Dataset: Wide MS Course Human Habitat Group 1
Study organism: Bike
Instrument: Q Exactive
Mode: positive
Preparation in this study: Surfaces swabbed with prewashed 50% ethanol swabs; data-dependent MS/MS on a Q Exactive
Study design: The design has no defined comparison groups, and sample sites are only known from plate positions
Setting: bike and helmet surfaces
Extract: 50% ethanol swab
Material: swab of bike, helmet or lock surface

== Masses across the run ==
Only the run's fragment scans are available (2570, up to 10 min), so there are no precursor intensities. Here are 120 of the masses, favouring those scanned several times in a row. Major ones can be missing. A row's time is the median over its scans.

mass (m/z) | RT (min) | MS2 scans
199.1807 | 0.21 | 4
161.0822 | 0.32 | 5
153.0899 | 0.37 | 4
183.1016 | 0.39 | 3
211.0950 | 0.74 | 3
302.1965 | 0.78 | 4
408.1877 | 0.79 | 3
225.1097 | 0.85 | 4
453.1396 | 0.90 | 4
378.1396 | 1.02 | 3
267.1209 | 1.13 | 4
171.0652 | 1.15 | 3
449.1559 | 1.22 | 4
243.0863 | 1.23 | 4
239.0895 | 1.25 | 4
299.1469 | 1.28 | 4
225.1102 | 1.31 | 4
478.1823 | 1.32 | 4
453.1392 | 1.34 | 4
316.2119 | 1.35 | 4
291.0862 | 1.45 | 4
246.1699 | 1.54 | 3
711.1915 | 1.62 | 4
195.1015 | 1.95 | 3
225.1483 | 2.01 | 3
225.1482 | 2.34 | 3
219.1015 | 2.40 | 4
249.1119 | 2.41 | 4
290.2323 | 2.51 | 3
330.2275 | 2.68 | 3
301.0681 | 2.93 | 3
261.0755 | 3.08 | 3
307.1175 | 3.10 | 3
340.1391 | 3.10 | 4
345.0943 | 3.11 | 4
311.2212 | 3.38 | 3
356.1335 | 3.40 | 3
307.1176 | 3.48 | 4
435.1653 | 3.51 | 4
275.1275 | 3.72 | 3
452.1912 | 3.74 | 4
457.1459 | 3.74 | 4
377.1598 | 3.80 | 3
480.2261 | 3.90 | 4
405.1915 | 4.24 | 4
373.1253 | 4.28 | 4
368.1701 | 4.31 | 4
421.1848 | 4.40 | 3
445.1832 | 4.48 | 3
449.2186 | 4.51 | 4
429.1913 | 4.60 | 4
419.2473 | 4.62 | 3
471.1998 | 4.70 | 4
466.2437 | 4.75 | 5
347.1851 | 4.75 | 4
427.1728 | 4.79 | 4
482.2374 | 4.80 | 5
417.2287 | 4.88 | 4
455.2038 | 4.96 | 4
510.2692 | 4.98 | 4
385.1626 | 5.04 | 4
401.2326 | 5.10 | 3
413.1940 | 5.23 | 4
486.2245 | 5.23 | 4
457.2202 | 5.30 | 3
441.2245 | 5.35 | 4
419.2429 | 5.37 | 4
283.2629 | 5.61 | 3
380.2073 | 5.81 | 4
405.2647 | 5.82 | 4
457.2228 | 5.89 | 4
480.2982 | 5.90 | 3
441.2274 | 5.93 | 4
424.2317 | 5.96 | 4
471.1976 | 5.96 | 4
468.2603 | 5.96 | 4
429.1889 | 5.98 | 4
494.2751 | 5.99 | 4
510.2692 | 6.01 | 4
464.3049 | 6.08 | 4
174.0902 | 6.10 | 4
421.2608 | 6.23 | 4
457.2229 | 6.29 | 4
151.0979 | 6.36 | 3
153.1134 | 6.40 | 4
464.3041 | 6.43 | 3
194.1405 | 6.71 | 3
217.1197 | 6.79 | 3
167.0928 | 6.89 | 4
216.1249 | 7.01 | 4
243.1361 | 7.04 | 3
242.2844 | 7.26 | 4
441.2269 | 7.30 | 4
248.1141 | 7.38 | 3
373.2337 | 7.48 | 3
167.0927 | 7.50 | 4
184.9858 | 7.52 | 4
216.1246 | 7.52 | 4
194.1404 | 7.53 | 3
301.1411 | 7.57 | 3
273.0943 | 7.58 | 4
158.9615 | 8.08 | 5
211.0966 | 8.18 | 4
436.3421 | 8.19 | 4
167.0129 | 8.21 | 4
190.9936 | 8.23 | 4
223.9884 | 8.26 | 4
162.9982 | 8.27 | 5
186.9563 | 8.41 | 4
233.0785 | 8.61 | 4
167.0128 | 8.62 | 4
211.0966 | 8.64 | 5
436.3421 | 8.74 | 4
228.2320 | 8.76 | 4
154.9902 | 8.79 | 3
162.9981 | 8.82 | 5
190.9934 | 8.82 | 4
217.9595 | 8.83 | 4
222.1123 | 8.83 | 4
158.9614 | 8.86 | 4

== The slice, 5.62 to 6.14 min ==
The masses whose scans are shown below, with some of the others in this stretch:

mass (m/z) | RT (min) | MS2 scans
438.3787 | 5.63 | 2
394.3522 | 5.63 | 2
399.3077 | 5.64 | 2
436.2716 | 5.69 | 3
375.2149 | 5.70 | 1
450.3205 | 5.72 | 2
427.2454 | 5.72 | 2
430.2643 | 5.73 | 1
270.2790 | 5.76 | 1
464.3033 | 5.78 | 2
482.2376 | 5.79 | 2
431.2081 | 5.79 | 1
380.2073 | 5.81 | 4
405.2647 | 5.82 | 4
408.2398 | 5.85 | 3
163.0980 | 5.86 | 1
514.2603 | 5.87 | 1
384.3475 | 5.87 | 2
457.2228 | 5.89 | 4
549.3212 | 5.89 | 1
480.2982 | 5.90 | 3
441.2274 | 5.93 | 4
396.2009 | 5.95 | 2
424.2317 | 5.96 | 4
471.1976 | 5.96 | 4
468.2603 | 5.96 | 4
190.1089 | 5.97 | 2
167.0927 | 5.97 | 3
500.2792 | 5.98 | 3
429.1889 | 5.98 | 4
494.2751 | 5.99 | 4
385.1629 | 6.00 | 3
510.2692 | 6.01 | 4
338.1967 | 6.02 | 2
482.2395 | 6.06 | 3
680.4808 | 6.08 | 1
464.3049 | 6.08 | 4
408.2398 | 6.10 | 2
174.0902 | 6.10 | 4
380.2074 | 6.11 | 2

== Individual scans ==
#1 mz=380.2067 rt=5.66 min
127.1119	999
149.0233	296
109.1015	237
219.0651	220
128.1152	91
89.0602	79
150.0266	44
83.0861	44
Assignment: C20H30NO6+; most likely C20H26O6 as [M+NH4]+. No structure assigned.
Assigned peaks:
  83.0861: C6H11+
  89.0602: C4H9O2+
  109.1015: C8H13+
  127.1119: C8H15O+
  219.0651: C12H11O4+

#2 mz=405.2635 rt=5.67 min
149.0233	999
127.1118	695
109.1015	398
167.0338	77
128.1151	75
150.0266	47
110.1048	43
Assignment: C24H37O5+; most likely C24H36O5 as [M+H]+. No structure assigned. Class: Benzene and substituted derivatives.
Assigned peaks:
  109.1015: C8H13+
  127.1118: C8H15O+
  167.0338: C8H7O4+

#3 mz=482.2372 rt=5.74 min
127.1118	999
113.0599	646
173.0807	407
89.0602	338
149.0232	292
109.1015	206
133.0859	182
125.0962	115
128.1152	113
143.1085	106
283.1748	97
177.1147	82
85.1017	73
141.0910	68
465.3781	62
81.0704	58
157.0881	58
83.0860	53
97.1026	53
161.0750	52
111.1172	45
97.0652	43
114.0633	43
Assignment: Best ion formula, uncertain: C24H36NO9+.
Assigned peaks:
  81.0704: C6H9+
  83.0860: C6H11+
  85.1017: C6H13+
  89.0602: C4H9O2+
  97.0652: C6H9O+
  109.1015: C8H13+
  111.1172: C8H15+
  113.0599: C6H9O2+
  127.1118: C8H15O+
  133.0859: C6H13O3+
  141.0910: C8H13O2+
  173.0807: C8H13O4+
  283.1748: C12H27O7+

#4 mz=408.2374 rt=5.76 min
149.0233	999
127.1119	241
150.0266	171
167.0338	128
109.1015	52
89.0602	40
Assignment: Small ions: 127.1119 C8H15O+, 109.1015 C8H13+.

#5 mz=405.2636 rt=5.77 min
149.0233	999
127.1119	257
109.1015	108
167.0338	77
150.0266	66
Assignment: C24H37O5+; most likely C24H36O5 as [M+H]+. No structure assigned.
Assigned peaks:
  109.1015: C8H13+
  127.1119: C8H15O+
  167.0338: C8H7O4+

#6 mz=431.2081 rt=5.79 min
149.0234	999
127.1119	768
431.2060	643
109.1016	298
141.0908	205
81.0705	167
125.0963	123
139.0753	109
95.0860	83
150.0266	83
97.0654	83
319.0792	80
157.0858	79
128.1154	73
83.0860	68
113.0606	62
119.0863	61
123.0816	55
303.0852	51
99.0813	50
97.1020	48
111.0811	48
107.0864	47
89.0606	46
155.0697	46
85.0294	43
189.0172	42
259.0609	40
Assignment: Small ions: 157.0858 C8H13O3+, 127.1119 C8H15O+, 109.1016 C8H13+, 97.0654 C6H9O+, 95.0860 C7H11+, 83.0860 C6H11+, 81.0705 C6H9+. Candidate ion formulas, none certain: C24H31O7+ 0.13.

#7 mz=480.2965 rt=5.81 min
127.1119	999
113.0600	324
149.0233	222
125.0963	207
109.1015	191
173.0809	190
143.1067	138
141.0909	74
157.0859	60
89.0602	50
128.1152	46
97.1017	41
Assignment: Candidate ion formulas, none certain: C26H42NO7+ 0.52. Under C26H42NO7+: fragment formulas: 173.0809 C8H13O4+, 157.0859 C8H13O3+, 143.1067 C8H15O2+, 141.0909 C8H13O2+, 127.1119 C8H15O+, 113.0600 C6H9O2+, 109.1015 C8H13+, 97.1017 C7H13+.

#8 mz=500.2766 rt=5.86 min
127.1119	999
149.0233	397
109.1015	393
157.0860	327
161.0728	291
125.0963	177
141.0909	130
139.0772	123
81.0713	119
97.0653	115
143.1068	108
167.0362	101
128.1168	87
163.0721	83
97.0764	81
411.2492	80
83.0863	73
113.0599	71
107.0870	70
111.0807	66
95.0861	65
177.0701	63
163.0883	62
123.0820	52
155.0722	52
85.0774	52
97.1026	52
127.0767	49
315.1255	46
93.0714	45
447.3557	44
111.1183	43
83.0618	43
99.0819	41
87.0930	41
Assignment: Small ions: 157.0860 C8H13O3+, 143.1068 C8H15O2+, 141.0909 C8H13O2+, 127.1119 C8H15O+, 113.0599 C6H9O2+, 111.0807 C7H11O+, 109.1015 C8H13+, 97.0764 C5H9N2+, 97.0653 C6H9O+, 95.0861 C7H11+, 83.0863 C6H11+.

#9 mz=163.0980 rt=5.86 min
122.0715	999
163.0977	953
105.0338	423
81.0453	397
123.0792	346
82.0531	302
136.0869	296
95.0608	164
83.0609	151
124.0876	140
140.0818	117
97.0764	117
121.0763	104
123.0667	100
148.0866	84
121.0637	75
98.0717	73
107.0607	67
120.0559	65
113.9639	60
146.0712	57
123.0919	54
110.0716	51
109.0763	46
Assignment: Ion formula C8H11N4+; adduct and structure open.
Assigned peaks:
  81.0453: C4H5N2+
  83.0609: C4H7N2+
  95.0608: C5H7N2+
  97.0764: C5H9N2+
  98.0717: C4H8N3+
  107.0607: C6H7N2+
  109.0763: C6H9N2+
  110.0716: C5H8N3+
  120.0559: C6H6N3+
  121.0763: C7H9N2+
  122.0715: C6H8N3+
  124.0876: C6H10N3+
  136.0869: C7H10N3+
  146.0712: C8H8N3+
  163.0977: C8H11N4+ precursor

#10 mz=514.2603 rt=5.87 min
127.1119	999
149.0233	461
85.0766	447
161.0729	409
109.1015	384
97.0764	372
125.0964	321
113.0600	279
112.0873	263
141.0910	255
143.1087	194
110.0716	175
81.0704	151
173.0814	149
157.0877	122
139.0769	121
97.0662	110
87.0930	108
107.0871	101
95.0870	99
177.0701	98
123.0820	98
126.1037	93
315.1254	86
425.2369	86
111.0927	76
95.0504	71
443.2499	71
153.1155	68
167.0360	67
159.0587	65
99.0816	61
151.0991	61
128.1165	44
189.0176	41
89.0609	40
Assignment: Small ions: 141.0910 C8H13O2+, 127.1119 C8H15O+, 113.0600 C6H9O2+, 109.1015 C8H13+, 97.0764 C5H9N2+, 85.0766 C4H9N2+, 81.0704 C6H9+.

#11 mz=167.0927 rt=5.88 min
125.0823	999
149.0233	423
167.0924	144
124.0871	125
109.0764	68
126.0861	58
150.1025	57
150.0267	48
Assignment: C7H11N4O+; most likely C7H10N4O as [M+H]+. No structure assigned. Class: Organonitrogen compounds.
Assigned peaks:
  109.0764: C6H9N2+
  124.0871: C6H10N3+
  125.0823: C5H9N4+
  167.0924: C7H11N4O+ precursor
Possible structures for C7H10N4O [M+H]+ (probability):
  CC(=O)Nc1nc(C)nc(C)n1 (in silico) (0.06)
  CC(=O)Nc1nnc(C)c(C)n1 (in silico) (0.05)
  N-[6-(methylamino)pyrimidin-4-yl]acetamide, CNc1cc(NC(C)=O)ncn1 (0.04)
  something else (0.85)

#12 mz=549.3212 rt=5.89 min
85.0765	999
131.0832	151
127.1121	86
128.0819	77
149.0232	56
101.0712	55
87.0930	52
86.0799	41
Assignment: Small ions: 128.0819 C5H10N3O+, 127.1121 C8H15O+, 101.0712 C4H9N2O+, 85.0765 C4H9N2+.

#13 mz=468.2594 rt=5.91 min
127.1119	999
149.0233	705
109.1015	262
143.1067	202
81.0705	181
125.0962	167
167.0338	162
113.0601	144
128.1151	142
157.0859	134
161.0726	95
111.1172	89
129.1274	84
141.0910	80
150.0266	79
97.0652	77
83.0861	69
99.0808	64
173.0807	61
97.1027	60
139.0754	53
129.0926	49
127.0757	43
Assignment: C24H38NO8+; most likely C24H34O8 as [M+NH4]+. No structure assigned.
Assigned peaks:
  81.0705: C6H9+
  83.0861: C6H11+
  97.0652: C6H9O+
  99.0808: C6H11O+
  109.1015: C8H13+
  111.1172: C8H15+
  113.0601: C6H9O2+
  127.0757: C7H11O2+
  127.1119: C8H15O+
  129.1274: C8H17O+
  139.0754: C8H11O2+
  141.0910: C8H13O2+
  143.1067: C8H15O2+
  157.0859: C8H13O3+
  167.0338: C8H7O4+
  173.0807: C8H13O4+

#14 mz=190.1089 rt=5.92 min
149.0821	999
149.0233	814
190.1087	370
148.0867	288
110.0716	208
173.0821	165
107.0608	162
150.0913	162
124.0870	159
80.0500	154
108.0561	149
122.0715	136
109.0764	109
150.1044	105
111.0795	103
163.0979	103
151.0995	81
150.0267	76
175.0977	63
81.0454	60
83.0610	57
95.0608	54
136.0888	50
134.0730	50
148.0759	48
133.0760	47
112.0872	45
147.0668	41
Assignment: Ion formula C9H12N5+; adduct and structure open.
Assigned peaks:
  80.0500: C5H6N+
  81.0454: C4H5N2+
  83.0610: C4H7N2+
  95.0608: C5H7N2+
  107.0608: C6H7N2+
  108.0561: C5H6N3+
  109.0764: C6H9N2+
  110.0716: C5H8N3+
  112.0872: C5H10N3+
  122.0715: C6H8N3+
  124.0870: C6H10N3+
  133.0760: C8H9N2+
  147.0668: C7H7N4+
  148.0867: C8H10N3+
  149.0821: C7H9N4+
  163.0979: C8H11N4+
  173.0821: C9H9N4+
  190.1087: C9H12N5+ precursor

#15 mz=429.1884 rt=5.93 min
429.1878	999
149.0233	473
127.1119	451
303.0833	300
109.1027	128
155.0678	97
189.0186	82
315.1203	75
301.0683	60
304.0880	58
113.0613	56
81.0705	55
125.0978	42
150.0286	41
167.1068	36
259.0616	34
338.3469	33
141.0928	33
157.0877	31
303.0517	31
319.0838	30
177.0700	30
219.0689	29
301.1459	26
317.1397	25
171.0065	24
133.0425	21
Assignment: Small ions: 127.1119 C8H15O+, 81.0705 C6H9+.

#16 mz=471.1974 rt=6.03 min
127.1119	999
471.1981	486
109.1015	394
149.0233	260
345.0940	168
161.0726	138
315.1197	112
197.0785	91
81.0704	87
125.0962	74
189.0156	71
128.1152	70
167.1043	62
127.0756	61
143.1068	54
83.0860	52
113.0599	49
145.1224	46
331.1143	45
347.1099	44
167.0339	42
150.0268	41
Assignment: Small ions: 143.1068 C8H15O2+, 127.1119 C8H15O+, 127.0756 C7H11O2+, 109.1015 C8H13+, 83.0860 C6H11+, 81.0704 C6H9+. Candidate ion formulas, none certain: C24H32NaO8+ 0.09.

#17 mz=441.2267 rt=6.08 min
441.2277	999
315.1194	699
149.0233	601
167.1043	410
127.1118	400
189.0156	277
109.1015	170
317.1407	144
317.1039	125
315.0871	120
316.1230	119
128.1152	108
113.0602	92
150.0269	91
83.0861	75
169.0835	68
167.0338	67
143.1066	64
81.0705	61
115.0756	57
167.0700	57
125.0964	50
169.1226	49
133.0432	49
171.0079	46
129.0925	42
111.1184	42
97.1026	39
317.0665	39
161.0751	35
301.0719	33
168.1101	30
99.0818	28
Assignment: Small ions: 169.1226 C10H17O2+, 143.1066 C8H15O2+, 127.1118 C8H15O+, 115.0756 C6H11O2+, 113.0602 C6H9O2+, 109.1015 C8H13+, 83.0861 C6H11+, 81.0705 C6H9+.

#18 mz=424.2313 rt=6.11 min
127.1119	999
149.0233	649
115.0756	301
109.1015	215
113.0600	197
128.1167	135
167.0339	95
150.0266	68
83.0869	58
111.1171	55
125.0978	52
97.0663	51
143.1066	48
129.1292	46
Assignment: Best ion formula, uncertain: C22H34NO7+.
Assigned peaks:
  109.1015: C8H13+
  111.1171: C8H15+
  113.0600: C6H9O2+
  115.0756: C6H11O2+
  127.1119: C8H15O+
  143.1066: C8H15O2+
  167.0339: C8H7O4+

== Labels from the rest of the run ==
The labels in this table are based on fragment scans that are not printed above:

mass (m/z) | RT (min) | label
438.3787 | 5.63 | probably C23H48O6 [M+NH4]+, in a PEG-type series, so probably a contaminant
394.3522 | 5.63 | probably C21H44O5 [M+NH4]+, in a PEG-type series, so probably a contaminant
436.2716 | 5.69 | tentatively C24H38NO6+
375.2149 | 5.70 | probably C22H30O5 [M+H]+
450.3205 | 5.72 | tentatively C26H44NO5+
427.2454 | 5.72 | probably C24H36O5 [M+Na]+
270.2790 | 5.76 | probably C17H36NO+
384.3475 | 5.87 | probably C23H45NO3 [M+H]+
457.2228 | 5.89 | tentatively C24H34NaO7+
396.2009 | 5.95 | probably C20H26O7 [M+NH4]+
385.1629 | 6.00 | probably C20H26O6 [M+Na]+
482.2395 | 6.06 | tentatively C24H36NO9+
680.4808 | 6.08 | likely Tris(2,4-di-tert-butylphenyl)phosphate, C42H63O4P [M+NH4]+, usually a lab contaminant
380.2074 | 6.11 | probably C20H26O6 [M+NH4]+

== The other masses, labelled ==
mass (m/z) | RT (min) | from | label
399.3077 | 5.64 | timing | probably [M+Na]+ of the molecule that gives 394.3522 (C21H44O5), in a PEG-type series, so probably a contaminant
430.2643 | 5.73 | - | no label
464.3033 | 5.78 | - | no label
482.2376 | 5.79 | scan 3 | tentatively C24H36NO9+
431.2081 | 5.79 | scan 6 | no label
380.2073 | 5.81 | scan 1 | probably C20H26O6 [M+NH4]+
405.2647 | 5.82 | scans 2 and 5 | probably C24H36O5 [M+H]+
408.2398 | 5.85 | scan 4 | no label
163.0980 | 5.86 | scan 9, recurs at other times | C8H11N4+ (perhaps background, or a peak's tail)
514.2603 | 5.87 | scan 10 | no label
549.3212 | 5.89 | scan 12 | no label
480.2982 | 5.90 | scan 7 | no label
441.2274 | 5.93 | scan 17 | no label
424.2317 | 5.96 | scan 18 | tentatively C22H34NO7+
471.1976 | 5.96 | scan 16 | no label
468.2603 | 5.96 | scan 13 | probably C24H34O8 [M+NH4]+
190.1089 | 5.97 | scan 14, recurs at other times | C9H12N5+ (perhaps background, or a peak's tail)
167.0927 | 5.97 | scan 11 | probably C7H10N4O [M+H]+
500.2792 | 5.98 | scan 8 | no label
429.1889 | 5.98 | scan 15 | no label
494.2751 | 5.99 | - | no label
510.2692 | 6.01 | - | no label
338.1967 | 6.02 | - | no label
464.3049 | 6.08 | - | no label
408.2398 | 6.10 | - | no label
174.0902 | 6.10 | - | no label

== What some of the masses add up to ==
- At 5.63 min, 2 masses probably come from one molecule, C21H44O5, in a PEG-type series, so probably a contaminant: 394.3522 [M+NH4]+ and 399.3077 [M+Na]+.